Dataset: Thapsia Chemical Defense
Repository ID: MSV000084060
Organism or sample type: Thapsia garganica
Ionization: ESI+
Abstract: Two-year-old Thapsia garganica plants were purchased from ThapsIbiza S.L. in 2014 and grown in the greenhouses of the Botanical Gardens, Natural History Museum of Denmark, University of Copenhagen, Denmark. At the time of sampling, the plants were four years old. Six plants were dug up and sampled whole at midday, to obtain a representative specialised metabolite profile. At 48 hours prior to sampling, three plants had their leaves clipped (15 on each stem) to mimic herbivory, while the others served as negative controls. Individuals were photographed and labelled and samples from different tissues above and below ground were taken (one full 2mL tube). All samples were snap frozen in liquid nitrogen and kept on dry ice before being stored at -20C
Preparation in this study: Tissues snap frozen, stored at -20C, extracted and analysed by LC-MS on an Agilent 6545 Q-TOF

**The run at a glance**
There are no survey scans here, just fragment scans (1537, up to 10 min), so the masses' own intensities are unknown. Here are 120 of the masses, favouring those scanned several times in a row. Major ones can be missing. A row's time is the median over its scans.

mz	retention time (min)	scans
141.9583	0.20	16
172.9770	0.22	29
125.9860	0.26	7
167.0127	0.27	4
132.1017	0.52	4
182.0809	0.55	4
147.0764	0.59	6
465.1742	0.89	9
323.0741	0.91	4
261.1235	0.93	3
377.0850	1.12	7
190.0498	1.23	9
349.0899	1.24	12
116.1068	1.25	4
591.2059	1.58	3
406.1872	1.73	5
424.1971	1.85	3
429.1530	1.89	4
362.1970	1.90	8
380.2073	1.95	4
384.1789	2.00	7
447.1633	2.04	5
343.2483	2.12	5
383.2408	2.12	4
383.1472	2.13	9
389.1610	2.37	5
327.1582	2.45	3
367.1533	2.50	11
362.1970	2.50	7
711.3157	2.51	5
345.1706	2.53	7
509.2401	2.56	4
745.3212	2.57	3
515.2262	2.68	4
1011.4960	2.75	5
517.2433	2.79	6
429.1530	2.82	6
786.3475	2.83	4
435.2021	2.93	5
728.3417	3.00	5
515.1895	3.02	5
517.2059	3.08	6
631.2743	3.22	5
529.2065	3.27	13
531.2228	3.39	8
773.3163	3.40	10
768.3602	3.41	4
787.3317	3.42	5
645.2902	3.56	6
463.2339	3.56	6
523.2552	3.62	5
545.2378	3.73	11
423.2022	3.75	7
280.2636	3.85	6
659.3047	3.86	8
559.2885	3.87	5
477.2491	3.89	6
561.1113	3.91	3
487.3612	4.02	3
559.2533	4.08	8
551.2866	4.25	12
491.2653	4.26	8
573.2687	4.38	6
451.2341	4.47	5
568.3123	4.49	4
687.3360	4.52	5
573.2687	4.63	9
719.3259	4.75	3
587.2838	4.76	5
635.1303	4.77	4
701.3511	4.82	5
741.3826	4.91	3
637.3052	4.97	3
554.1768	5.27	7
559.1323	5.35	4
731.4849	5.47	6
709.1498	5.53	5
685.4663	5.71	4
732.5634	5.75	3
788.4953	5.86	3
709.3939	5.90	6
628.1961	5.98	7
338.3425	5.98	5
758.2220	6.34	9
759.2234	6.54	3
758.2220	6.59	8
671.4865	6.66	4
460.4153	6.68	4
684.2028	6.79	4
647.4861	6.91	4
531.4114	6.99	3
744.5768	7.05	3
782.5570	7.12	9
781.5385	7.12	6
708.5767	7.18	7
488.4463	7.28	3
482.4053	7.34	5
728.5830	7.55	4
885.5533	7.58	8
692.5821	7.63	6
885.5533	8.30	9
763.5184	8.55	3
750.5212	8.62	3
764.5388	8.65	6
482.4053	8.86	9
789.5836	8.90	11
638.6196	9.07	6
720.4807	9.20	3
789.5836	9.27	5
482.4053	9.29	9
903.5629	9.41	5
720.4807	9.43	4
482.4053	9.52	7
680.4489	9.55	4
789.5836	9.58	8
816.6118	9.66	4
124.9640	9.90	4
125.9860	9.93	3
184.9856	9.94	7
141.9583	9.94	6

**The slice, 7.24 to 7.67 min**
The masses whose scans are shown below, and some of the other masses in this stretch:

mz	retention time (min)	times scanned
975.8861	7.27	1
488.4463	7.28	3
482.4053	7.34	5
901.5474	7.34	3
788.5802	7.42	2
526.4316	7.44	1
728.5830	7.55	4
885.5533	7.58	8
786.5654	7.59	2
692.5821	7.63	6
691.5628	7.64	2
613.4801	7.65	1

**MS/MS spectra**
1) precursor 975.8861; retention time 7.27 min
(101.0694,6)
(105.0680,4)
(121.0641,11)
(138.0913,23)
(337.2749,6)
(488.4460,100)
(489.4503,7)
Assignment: Tentative composition C64H115N2O4+. Estimated probability 0.84.
Assigned peaks: m/z 121.0641 C8H9O+; m/z 138.0913 C8H12NO+; m/z 337.2749 C21H37O3+; m/z 488.4460 C32H58NO2+

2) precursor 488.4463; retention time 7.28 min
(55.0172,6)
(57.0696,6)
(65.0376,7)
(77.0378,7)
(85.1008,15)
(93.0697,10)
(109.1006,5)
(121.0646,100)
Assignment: Formula C32H57NO2, ion [M+H]+. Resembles N-Tetracosanoyltyramine (CCCCCCCCCCCCCCCCCCCCCCCC(=O)NCCc1ccc(O)cc1) but not peak for peak; possibly an isomer. Branching and double-bond position are not determined by this spectrum. Compound class: Benzenoids > Phenols.
Assigned peaks: m/z 77.0378 C6H5+; m/z 85.1008 C6H13+; m/z 93.0697 C7H9+; m/z 121.0646 C8H9O+

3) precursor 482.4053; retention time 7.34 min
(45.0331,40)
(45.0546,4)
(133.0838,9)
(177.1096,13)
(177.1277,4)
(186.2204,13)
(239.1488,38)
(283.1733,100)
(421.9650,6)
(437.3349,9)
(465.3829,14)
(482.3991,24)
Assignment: Ion C25H56NO7+, likely [M+NH4]+ of C25H52O7; structure open. Estimated probability 0.87. Class: Organooxygen compounds. This scan alone may not settle the call.
Ranked candidates for C25H52O7 [M+NH4]+: CCCCCCCCCCCCCOCCOCCOCCOCCOCCOCCO, p=0.25; CCCCCCCCCCCC(C)OCCOCCOCCOCCOCCOCCO (in silico), p=0.05; not listed, p=0.70
Assigned peaks: m/z 45.0331 C2H5O+; m/z 177.1277 C12H17O+; m/z 186.2204 C12H28N+; m/z 239.1488 C10H23O6+; m/z 283.1733 C12H27O7+ (loss of C13H29N); m/z 482.3991 C25H56NO7+ (precursor)

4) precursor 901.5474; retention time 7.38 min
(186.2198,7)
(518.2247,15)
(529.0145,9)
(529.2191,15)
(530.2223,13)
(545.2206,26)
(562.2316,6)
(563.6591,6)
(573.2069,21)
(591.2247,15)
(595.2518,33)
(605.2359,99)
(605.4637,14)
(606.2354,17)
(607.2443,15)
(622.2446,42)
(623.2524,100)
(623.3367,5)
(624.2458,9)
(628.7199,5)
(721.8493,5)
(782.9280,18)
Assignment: Tentative composition C55H73N4O7+. Estimated probability 0.64.
Ranked candidates for C55H72N4O7 [M+H]+: C=Cc1c(C)c2cc3nc(c4c5[nH]c(cc6nc(cc1[nH]2)C(C=O)=C6CC)c(C)c5C(=O)C4(O)C(=O)OC)C(CCC(=O)OCC=C(C)CCCC(C)CCCC(C)CCCC(C)C)C3C, p=0.43; not listed, p=0.57
Assigned peaks: m/z 518.2247 C29H32N3O6+; m/z 530.2223 C34H30N2O4+•; m/z 545.2206 C33H29N4O4+; m/z 562.2316 C34H32N3O5+; m/z 591.2247 C34H31N4O6+; m/z 595.2518 C34H35N4O6+; m/z 605.2359 C35H33N4O6+; m/z 606.2354 C36H34N2O7+•; m/z 607.2443 C36H35N2O7+; m/z 622.2446 C35H34N4O7+•; m/z 623.2524 C35H35N4O7+

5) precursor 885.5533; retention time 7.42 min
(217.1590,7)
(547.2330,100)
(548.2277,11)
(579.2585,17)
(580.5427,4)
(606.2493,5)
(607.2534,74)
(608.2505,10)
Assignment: Ion C55H73N4O6+, likely [M+H]+ of C55H72N4O6; structure open. Estimated probability 0.81. Class: Tetrapyrroles and derivatives.
Ranked candidates for C55H72N4O6 [M+H]+: Pheophytin-b, C=Cc1c(C)c2cc3nc(c4c5[nH]c(cc6nc(cc1[nH]2)C(C=O)=C6CC)c(C)c5C(=O)C4C(=O)OC)C(CCC(=O)OCC=C(C)CCCC(C)CCCC(C)CCCC(C)C)C3C, p=0.61; not listed, p=0.39
Assigned peaks: m/z 217.1590 C15H21O+; m/z 547.2330 C33H31N4O4+; m/z 548.2277 C34H32N2O5+•; m/z 579.2585 C34H35N4O5+; m/z 607.2534 C35H35N4O6+

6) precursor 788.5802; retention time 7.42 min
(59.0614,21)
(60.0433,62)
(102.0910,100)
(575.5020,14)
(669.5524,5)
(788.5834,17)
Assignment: Fragments with one fitting formula: 60.0433 C2H6NO+, 59.0614 C2H7N2+.

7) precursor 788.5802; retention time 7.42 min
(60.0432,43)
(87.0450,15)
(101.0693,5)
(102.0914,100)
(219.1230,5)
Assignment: Fragments with one fitting formula: 87.0450 C4H7O2+, 60.0432 C2H6NO+.

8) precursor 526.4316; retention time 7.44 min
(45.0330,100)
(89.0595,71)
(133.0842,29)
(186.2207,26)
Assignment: Tentative composition C27H60NO8+. Estimated probability 0.72. Class: Organooxygen compounds.
Assigned peaks: m/z 45.0330 C2H5O+; m/z 186.2207 C12H28N+

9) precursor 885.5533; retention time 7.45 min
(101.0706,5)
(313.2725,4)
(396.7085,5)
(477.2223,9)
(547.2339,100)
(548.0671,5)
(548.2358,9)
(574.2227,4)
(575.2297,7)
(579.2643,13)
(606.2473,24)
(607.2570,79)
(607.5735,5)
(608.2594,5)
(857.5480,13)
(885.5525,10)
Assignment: Ion C55H73N4O6+, likely [M+H]+ of C55H72N4O6; structure open. Estimated probability 0.81. Class: Tetrapyrroles and derivatives.
Ranked candidates for C55H72N4O6 [M+H]+: Pheophytin-b, C=Cc1c(C)c2cc3nc(c4c5[nH]c(cc6nc(cc1[nH]2)C(C=O)=C6CC)c(C)c5C(=O)C4C(=O)OC)C(CCC(=O)OCC=C(C)CCCC(C)CCCC(C)CCCC(C)C)C3C, p=0.61; not listed, p=0.39
Assigned peaks: m/z 101.0706 C4H9N2O+; m/z 313.2725 C19H37O3+; m/z 477.2223 C36H29O+; m/z 547.2339 C33H31N4O4+; m/z 574.2227 C36H32NO6+; m/z 575.2297 C34H31N4O5+; m/z 579.2643 C36H37NO6+•; m/z 606.2473 C35H34N4O6+•; m/z 607.2570 C35H35N4O6+; m/z 885.5525 C55H73N4O6+ (precursor)

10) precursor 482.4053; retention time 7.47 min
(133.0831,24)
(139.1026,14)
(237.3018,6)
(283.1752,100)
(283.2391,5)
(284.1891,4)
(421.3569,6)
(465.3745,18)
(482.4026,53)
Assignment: Ion C25H56NO7+, likely [M+NH4]+ of C25H52O7; structure open. Estimated probability 0.91. Class: Organooxygen compounds. This scan alone may not settle the call.
Ranked candidates for C25H52O7 [M+NH4]+: CCCCCCCCCCCCCOCCOCCOCCOCCOCCOCCO, p=0.23; CCCCCCCCCCCC(C)OCCOCCOCCOCCOCCOCCO (in silico), p=0.05; not listed, p=0.72
Assigned peaks: m/z 283.1752 C12H27O7+ (loss of C13H29N); m/z 465.3745 C25H53O7+ (loss of NH3); m/z 482.4026 C25H56NO7+ (precursor)

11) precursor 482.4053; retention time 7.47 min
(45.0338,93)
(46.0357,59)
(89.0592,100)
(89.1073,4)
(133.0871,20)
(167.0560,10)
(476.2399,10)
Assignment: Ion C25H56NO7+, likely [M+NH4]+ of C25H52O7; structure open. Estimated probability 0.91. Class: Organooxygen compounds. This scan alone may not settle the call.
Ranked candidates for C25H52O7 [M+NH4]+: CCCCCCCCCCCCCOCCOCCOCCOCCOCCOCCO, p=0.23; CCCCCCCCCCCC(C)OCCOCCOCCOCCOCCOCCO (in silico), p=0.05; not listed, p=0.72
Assigned peaks: m/z 45.0338 C2H5O+

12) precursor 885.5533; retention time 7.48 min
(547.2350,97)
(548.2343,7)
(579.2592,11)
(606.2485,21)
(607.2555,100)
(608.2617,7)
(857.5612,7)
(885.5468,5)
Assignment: Ion C55H73N4O6+, likely [M+H]+ of C55H72N4O6; structure open. Estimated probability 0.82. Class: Tetrapyrroles and derivatives.
Ranked candidates for C55H72N4O6 [M+H]+: Pheophytin-b, C=Cc1c(C)c2cc3nc(c4c5[nH]c(cc6nc(cc1[nH]2)C(C=O)=C6CC)c(C)c5C(=O)C4C(=O)OC)C(CCC(=O)OCC=C(C)CCCC(C)CCCC(C)CCCC(C)C)C3C, p=0.62; not listed, p=0.38
Assigned peaks: m/z 547.2350 C33H31N4O4+; m/z 579.2592 C34H35N4O5+; m/z 606.2485 C35H34N4O6+•; m/z 607.2555 C35H35N4O6+; m/z 857.5612 C54H73N4O5+ (loss of CO); m/z 885.5468 C55H73N4O6+ (precursor)

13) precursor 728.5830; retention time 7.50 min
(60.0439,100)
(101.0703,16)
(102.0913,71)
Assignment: Fragments with one fitting formula: 101.0703 C4H9N2O+, 60.0439 C2H6NO+.

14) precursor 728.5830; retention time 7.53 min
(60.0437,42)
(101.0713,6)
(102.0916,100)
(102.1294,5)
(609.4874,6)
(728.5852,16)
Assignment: Fragments with one fitting formula: 102.0916 C5H12NO+, 101.0713 C4H9N2O+, 60.0437 C2H6NO+.

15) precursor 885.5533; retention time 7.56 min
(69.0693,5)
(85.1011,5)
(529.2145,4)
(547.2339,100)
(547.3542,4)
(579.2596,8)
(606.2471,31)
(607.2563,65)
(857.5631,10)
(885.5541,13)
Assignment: Ion C55H73N4O6+, likely [M+H]+ of C55H72N4O6; structure open. Estimated probability 0.82. Class: Tetrapyrroles and derivatives.
Ranked candidates for C55H72N4O6 [M+H]+: Pheophytin-b, C=Cc1c(C)c2cc3nc(c4c5[nH]c(cc6nc(cc1[nH]2)C(C=O)=C6CC)c(C)c5C(=O)C4C(=O)OC)C(CCC(=O)OCC=C(C)CCCC(C)CCCC(C)CCCC(C)C)C3C, p=0.62; not listed, p=0.38
Assigned peaks: m/z 69.0693 C5H9+; m/z 85.1011 C6H13+; m/z 529.2145 C34H29N2O4+; m/z 547.2339 C33H31N4O4+; m/z 579.2596 C34H35N4O5+; m/z 606.2471 C35H34N4O6+•; m/z 607.2563 C35H35N4O6+; m/z 885.5541 C55H73N4O6+ (precursor)

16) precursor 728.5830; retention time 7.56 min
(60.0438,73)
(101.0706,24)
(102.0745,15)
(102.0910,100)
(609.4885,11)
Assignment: Fragments with one fitting formula: 101.0706 C4H9N2O+, 60.0438 C2H6NO+.

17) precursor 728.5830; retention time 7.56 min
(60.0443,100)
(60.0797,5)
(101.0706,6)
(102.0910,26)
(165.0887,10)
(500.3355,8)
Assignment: Fragments with one fitting formula: 101.0706 C4H9N2O+, 60.0797 C3H10N+, 60.0443 C2H6NO+.

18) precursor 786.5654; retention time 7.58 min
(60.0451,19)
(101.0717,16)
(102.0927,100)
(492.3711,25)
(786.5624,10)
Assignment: Fragments with one fitting formula: 101.0717 C4H9N2O+, 60.0451 C2H6NO+.

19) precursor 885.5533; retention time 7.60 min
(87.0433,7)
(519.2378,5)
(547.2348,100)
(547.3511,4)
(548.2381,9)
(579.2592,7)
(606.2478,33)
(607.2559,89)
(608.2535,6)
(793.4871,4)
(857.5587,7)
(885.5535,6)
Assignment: Ion C55H73N4O6+, likely [M+H]+ of C55H72N4O6; structure open. Estimated probability 0.82. Class: Tetrapyrroles and derivatives.
Ranked candidates for C55H72N4O6 [M+H]+: Pheophytin-b, C=Cc1c(C)c2cc3nc(c4c5[nH]c(cc6nc(cc1[nH]2)C(C=O)=C6CC)c(C)c5C(=O)C4C(=O)OC)C(CCC(=O)OCC=C(C)CCCC(C)CCCC(C)CCCC(C)C)C3C, p=0.62; not listed, p=0.38
Assigned peaks: m/z 87.0433 C4H7O2+; m/z 519.2378 C32H31N4O3+; m/z 547.2348 C33H31N4O4+; m/z 579.2592 C34H35N4O5+; m/z 606.2478 C35H34N4O6+•; m/z 607.2559 C35H35N4O6+; m/z 857.5587 C54H73N4O5+ (loss of CO); m/z 885.5535 C55H73N4O6+ (precursor)

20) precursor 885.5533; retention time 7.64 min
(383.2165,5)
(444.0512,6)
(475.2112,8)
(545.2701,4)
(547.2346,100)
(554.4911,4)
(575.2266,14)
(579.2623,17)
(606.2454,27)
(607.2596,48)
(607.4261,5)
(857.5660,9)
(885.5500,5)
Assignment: Ion C55H73N4O6+, likely [M+H]+ of C55H72N4O6; structure open. Estimated probability 0.80. Class: Tetrapyrroles and derivatives.
Ranked candidates for C55H72N4O6 [M+H]+: Pheophytin-b, C=Cc1c(C)c2cc3nc(c4c5[nH]c(cc6nc(cc1[nH]2)C(C=O)=C6CC)c(C)c5C(=O)C4C(=O)OC)C(CCC(=O)OCC=C(C)CCCC(C)CCCC(C)CCCC(C)C)C3C, p=0.61; not listed, p=0.39
Assigned peaks: m/z 383.2165 C19H31N2O6+; m/z 545.2701 C37H37O4+; m/z 547.2346 C33H31N4O4+; m/z 575.2266 C34H31N4O5+; m/z 579.2623 C34H35N4O5+; m/z 606.2454 C35H34N4O6+•; m/z 885.5500 C55H73N4O6+ (precursor)

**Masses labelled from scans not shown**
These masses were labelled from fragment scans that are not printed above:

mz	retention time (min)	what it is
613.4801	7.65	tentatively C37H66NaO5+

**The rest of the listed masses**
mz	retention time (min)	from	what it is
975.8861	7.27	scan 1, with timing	probably [2M+H]+ of the molecule that gives 488.4463 (tentatively N-Tetracosanoyltyramine or an isomer)
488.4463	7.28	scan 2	tentatively N-Tetracosanoyltyramine or an isomer, C32H57NO2 [M+H]+
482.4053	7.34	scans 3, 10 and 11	probably C25H52O7 [M+NH4]+
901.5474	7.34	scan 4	tentatively C55H73N4O7+
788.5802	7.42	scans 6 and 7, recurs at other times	unknown (perhaps background, or a peak's tail)
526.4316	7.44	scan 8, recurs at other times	tentatively C27H60NO8+ (perhaps background, or a peak's tail)
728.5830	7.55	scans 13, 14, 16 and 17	unknown
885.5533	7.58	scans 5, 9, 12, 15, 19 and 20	probably C55H72N4O6 [M+H]+
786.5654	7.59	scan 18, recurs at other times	unknown (perhaps background, or a peak's tail)
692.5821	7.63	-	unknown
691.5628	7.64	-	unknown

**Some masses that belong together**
- At 7.28 min, 2 masses probably come from one molecule, tentatively N-Tetracosanoyltyramine or an isomer (C32H57NO2): 488.4463 [M+H]+ and 975.8861 [2M+H]+.